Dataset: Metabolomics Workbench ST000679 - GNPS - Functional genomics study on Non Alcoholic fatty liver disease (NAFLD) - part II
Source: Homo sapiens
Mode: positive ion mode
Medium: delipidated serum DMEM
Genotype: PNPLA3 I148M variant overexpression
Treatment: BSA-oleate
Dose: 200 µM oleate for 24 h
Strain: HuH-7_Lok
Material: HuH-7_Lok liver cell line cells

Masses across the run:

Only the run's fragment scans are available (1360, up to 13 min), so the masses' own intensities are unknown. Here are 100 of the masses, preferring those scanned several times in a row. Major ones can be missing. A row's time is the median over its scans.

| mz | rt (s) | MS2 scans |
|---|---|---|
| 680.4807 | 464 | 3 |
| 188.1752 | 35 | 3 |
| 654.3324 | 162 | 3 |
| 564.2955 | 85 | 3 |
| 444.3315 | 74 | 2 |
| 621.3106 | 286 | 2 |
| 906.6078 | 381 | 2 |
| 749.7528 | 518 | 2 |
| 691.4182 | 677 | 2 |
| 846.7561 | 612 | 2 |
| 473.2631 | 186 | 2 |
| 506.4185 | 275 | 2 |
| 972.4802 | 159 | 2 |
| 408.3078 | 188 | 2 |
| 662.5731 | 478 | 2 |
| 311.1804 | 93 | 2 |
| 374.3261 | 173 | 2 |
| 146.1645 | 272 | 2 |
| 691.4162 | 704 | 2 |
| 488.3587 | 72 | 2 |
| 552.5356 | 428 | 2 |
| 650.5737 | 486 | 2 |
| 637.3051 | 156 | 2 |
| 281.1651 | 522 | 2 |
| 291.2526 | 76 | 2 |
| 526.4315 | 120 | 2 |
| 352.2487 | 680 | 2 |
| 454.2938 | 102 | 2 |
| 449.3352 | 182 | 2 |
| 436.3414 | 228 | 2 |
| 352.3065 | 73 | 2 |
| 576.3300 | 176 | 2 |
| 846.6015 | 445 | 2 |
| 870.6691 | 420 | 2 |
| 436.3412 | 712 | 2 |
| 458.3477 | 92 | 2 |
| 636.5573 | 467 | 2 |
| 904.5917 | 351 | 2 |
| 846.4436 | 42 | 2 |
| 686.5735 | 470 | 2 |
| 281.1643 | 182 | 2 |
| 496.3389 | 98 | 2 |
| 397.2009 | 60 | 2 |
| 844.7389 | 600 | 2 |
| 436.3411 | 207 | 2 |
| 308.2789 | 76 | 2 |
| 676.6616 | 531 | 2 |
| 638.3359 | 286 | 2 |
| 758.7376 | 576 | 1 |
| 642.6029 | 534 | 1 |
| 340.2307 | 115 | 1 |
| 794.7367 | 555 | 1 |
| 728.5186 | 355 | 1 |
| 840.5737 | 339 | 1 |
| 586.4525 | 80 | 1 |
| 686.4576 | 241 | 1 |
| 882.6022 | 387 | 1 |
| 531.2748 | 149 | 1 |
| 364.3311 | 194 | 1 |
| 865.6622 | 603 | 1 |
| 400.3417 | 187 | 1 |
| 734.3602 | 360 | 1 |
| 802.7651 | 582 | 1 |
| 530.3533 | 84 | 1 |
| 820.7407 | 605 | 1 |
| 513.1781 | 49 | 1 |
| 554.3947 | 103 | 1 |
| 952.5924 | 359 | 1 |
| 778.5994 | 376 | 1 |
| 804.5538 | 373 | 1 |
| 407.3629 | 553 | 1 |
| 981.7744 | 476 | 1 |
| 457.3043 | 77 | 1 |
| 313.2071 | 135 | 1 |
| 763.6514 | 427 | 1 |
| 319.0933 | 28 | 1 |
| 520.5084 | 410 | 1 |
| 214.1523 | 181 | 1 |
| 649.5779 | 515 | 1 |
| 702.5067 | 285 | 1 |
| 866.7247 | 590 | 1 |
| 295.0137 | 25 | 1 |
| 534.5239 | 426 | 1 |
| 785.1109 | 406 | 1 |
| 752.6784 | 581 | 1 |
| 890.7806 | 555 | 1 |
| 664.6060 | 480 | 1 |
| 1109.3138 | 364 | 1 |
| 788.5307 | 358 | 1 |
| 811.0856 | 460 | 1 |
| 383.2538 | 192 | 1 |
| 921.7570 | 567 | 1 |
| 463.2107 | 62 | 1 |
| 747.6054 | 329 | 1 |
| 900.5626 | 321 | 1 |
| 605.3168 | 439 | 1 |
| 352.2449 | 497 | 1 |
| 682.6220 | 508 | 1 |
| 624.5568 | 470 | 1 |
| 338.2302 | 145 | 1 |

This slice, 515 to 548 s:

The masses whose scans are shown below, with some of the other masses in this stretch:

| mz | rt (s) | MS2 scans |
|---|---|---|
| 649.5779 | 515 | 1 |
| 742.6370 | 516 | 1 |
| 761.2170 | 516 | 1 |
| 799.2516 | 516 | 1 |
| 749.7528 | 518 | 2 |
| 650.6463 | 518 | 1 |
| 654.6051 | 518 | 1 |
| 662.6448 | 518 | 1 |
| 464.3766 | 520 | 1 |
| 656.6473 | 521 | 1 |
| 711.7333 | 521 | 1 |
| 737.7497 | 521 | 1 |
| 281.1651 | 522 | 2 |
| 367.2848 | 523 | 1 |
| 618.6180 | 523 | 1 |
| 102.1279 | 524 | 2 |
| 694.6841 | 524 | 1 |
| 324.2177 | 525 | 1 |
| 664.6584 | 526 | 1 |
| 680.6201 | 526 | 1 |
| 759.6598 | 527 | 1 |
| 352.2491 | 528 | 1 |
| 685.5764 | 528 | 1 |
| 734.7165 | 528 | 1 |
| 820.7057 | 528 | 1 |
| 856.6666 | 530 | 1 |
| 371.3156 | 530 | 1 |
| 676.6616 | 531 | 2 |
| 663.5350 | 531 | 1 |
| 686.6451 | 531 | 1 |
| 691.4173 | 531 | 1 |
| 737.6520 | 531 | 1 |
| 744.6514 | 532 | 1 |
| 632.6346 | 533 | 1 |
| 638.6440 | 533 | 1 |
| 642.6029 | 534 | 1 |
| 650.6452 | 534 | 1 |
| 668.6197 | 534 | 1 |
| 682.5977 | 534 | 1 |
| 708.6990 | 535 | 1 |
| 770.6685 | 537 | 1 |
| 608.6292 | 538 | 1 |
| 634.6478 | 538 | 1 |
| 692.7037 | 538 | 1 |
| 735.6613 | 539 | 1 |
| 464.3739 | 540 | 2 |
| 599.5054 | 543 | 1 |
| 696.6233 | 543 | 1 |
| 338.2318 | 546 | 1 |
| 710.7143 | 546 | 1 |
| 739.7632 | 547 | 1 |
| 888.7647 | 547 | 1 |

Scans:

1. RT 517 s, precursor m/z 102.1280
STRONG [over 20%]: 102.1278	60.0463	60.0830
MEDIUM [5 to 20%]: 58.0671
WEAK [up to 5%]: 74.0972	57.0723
Best ion formula, uncertain: C6H16N+.

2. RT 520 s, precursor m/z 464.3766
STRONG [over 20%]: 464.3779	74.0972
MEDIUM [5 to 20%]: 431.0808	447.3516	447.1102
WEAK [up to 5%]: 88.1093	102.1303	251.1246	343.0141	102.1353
Small ions: 74.0972 C4H12N+. Tentative formulas, best first: C25H54NO4S+, score 0.14; C28H51ClN3+, score 0.08.

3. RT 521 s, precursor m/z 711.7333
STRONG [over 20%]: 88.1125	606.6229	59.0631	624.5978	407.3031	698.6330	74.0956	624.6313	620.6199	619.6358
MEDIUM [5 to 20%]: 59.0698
Small ions: 88.1125 C5H14N+, 74.0956 C4H12N+.

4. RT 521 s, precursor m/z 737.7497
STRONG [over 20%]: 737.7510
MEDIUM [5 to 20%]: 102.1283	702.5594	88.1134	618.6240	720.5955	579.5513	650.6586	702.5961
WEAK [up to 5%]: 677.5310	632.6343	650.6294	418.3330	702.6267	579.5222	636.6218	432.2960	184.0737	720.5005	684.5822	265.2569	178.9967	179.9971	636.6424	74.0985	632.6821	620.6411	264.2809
Small ions: 102.1283 C6H16N+.

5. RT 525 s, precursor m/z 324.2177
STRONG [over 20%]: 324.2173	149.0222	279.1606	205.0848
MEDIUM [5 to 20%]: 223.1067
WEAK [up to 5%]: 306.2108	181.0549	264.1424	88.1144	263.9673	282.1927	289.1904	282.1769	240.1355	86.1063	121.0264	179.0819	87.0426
Ion formula C18H30NO4+; adduct and structure open. A better scan would help confirm this.

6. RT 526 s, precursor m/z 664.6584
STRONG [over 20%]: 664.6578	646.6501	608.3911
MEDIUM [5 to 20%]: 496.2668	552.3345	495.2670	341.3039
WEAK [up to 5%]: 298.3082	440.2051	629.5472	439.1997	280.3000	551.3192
Best ion formula, uncertain: C43H86NO3+. A better scan would help confirm this.

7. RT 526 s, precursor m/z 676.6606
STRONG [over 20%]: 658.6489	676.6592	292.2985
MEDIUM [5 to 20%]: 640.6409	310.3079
Tentatively the lipid Cer 44:2;O2 (C44H85NO3, [M+H]+). Confidence 0.99.
Peak formulas, by exact mass: 292.2985 = C20H38N+ | 640.6409 = C44H82NO+ | 658.6489 = C44H84NO2+ | 676.6592 = precursor

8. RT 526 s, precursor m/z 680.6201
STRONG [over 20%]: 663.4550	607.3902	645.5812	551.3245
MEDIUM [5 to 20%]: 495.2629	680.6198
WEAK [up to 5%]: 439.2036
Ion formula C42H82NO5+; adduct and structure open. A better scan would help confirm this. Much of the strong signal is not assigned to this ion.

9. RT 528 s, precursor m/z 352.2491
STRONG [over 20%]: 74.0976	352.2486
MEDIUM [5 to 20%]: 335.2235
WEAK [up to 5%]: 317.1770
Best ion formula, uncertain: C20H34NO4+. A better scan would help confirm this.

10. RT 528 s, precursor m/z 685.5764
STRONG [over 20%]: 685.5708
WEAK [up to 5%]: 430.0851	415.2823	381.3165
Best ion formula, uncertain: C42H78NaO5+. This ion alone may not settle the call.

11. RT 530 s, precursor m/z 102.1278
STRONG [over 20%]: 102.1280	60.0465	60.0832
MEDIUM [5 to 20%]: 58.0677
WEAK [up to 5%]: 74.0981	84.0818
Best ion formula, uncertain: C6H16N+.

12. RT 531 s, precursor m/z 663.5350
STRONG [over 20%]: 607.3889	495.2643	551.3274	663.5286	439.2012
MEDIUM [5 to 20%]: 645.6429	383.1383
Best ion formula, uncertain: C39H76KO5+. This ion alone may not settle the call.

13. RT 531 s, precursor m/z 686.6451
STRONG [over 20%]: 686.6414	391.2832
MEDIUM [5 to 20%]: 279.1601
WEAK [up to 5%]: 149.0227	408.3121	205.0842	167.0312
Best ion formula, uncertain: C43H85NNaO3+. This ion alone may not settle the call.

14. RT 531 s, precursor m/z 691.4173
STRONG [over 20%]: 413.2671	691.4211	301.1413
Best ion formula, uncertain: C40H60NaO8+. Confidence 0.72.

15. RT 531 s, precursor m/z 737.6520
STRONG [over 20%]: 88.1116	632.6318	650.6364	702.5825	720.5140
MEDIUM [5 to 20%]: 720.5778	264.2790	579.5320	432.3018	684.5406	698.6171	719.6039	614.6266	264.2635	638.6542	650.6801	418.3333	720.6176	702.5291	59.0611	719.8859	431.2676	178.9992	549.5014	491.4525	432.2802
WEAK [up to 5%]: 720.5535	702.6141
Small ions: 88.1116 C5H14N+, 59.0611 C2H7N2+.

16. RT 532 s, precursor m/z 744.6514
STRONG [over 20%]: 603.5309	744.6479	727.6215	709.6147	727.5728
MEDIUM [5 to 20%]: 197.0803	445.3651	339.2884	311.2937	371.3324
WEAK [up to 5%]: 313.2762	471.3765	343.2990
Ion C47H86NO5+, likely [M+NH4]+ of C47H82O5; structure open. Confidence 0.78.
Peak formulas, by exact mass: 197.0803 = C10H13O4+ | 311.2937 = C20H39O2+ | 339.2884 = C21H39O3+ | 371.3324 = C26H43O+ | 445.3651 = C29H49O3+ | 603.5309 = C39H71O4+ | 709.6147 = C47H81O4+ | 727.6215 = C47H83O5+ | 744.6479 = precursor

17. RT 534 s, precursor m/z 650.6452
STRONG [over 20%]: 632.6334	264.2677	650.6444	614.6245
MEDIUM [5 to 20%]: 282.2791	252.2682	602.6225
Lipid: Cer 18:1;O2/24:0 (C42H83NO3, [M+H]+).
Peak formulas, by exact mass: 252.2682 = C17H34N+ | 264.2677 = C18H34N+ | 282.2791 = C18H36NO+ | 602.6225 = C41H80NO+ | 614.6245 = C42H80NO+ | 632.6334 = C42H82NO2+ | 650.6444 = precursor

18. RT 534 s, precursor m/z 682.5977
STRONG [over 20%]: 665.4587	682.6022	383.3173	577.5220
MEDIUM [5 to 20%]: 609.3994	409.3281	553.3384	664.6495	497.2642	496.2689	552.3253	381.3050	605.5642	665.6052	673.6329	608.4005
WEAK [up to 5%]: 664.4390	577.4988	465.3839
Ion formula C41H80NO6+; adduct and structure open. A better scan would help confirm this.

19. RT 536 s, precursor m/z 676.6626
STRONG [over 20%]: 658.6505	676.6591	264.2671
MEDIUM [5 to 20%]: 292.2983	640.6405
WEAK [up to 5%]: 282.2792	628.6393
Tentatively the lipid Cer 44:2;O2 (C44H85NO3, [M+H]+). Confidence 0.58.
Peak formulas, by exact mass: 264.2671 = C18H34N+ | 292.2983 = C20H38N+ | 640.6405 = C44H82NO+ | 658.6505 = C44H84NO2+ | 676.6591 = precursor

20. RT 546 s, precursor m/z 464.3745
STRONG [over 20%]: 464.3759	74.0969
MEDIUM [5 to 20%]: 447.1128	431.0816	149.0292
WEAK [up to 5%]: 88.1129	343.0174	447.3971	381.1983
Best ion formula, uncertain: C28H50NO4+. Confidence 0.76. Likely class: Steroids and steroid derivatives.
Peak formulas, by exact mass: 74.0969 = C4H12N+ | 88.1129 = C5H14N+ | 464.3759 = precursor

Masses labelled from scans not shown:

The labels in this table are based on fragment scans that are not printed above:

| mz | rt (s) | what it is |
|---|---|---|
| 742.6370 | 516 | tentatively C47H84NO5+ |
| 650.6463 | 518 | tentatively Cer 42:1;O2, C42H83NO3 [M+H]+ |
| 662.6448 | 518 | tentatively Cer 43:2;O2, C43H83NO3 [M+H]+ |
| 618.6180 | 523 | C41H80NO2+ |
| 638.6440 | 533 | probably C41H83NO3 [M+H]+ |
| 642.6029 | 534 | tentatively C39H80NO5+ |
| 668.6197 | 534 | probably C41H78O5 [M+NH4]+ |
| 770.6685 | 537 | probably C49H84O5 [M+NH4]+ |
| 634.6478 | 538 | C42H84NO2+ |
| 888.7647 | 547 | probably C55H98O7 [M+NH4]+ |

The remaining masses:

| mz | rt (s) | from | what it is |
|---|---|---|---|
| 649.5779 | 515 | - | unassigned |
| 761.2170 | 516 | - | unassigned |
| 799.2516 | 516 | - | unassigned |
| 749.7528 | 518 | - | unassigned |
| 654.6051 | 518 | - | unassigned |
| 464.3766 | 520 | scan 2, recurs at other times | unassigned (perhaps background, or a peak's tail) |
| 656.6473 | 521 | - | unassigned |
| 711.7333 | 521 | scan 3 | unassigned |
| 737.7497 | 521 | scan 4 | unassigned |
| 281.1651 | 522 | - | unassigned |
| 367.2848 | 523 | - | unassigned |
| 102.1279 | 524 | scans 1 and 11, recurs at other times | tentatively C6H16N+ (perhaps background, or a peak's tail) |
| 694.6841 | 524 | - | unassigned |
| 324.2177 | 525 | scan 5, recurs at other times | probably C18H30NO4+ (perhaps background, or a peak's tail) |
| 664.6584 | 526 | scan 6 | tentatively C43H86NO3+ |
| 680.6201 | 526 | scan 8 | probably C42H82NO5+ (the spectrum may be mixed) |
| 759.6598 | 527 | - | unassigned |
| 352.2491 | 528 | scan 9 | tentatively C20H34NO4+ |
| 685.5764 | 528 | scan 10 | tentatively C42H78NaO5+ |
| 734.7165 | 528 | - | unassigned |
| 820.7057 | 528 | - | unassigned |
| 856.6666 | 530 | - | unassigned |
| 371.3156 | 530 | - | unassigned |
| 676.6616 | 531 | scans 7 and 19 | tentatively Cer 44:2;O2, C44H85NO3 [M+H]+ |
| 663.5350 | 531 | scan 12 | tentatively C39H76KO5+ |
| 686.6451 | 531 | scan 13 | tentatively C43H85NNaO3+ |
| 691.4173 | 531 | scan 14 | tentatively C40H60NaO8+ |
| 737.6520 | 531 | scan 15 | unassigned |
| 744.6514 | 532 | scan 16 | probably C47H82O5 [M+NH4]+ |
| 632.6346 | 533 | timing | probably [M+H-H2O]+ of the molecule that gives 650.6452 (Cer 18:1;O2/24:0) |
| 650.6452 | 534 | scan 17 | Cer 18:1;O2/24:0, C42H83NO3 [M+H]+ |
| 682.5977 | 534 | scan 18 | probably C41H80NO6+ |
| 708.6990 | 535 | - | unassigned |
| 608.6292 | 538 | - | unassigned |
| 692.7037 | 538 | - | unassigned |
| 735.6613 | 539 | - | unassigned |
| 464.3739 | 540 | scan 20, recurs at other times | tentatively C28H50NO4+ (perhaps background, or a peak's tail) |
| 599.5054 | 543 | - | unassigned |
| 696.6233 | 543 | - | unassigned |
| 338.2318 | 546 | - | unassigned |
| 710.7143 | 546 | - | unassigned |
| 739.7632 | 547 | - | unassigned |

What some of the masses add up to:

- At 534 s, 2 masses probably come from one molecule, Cer 18:1;O2/24:0 (C42H83NO3): 650.6452 [M+H]+ and 632.6346 [M+H-H2O]+.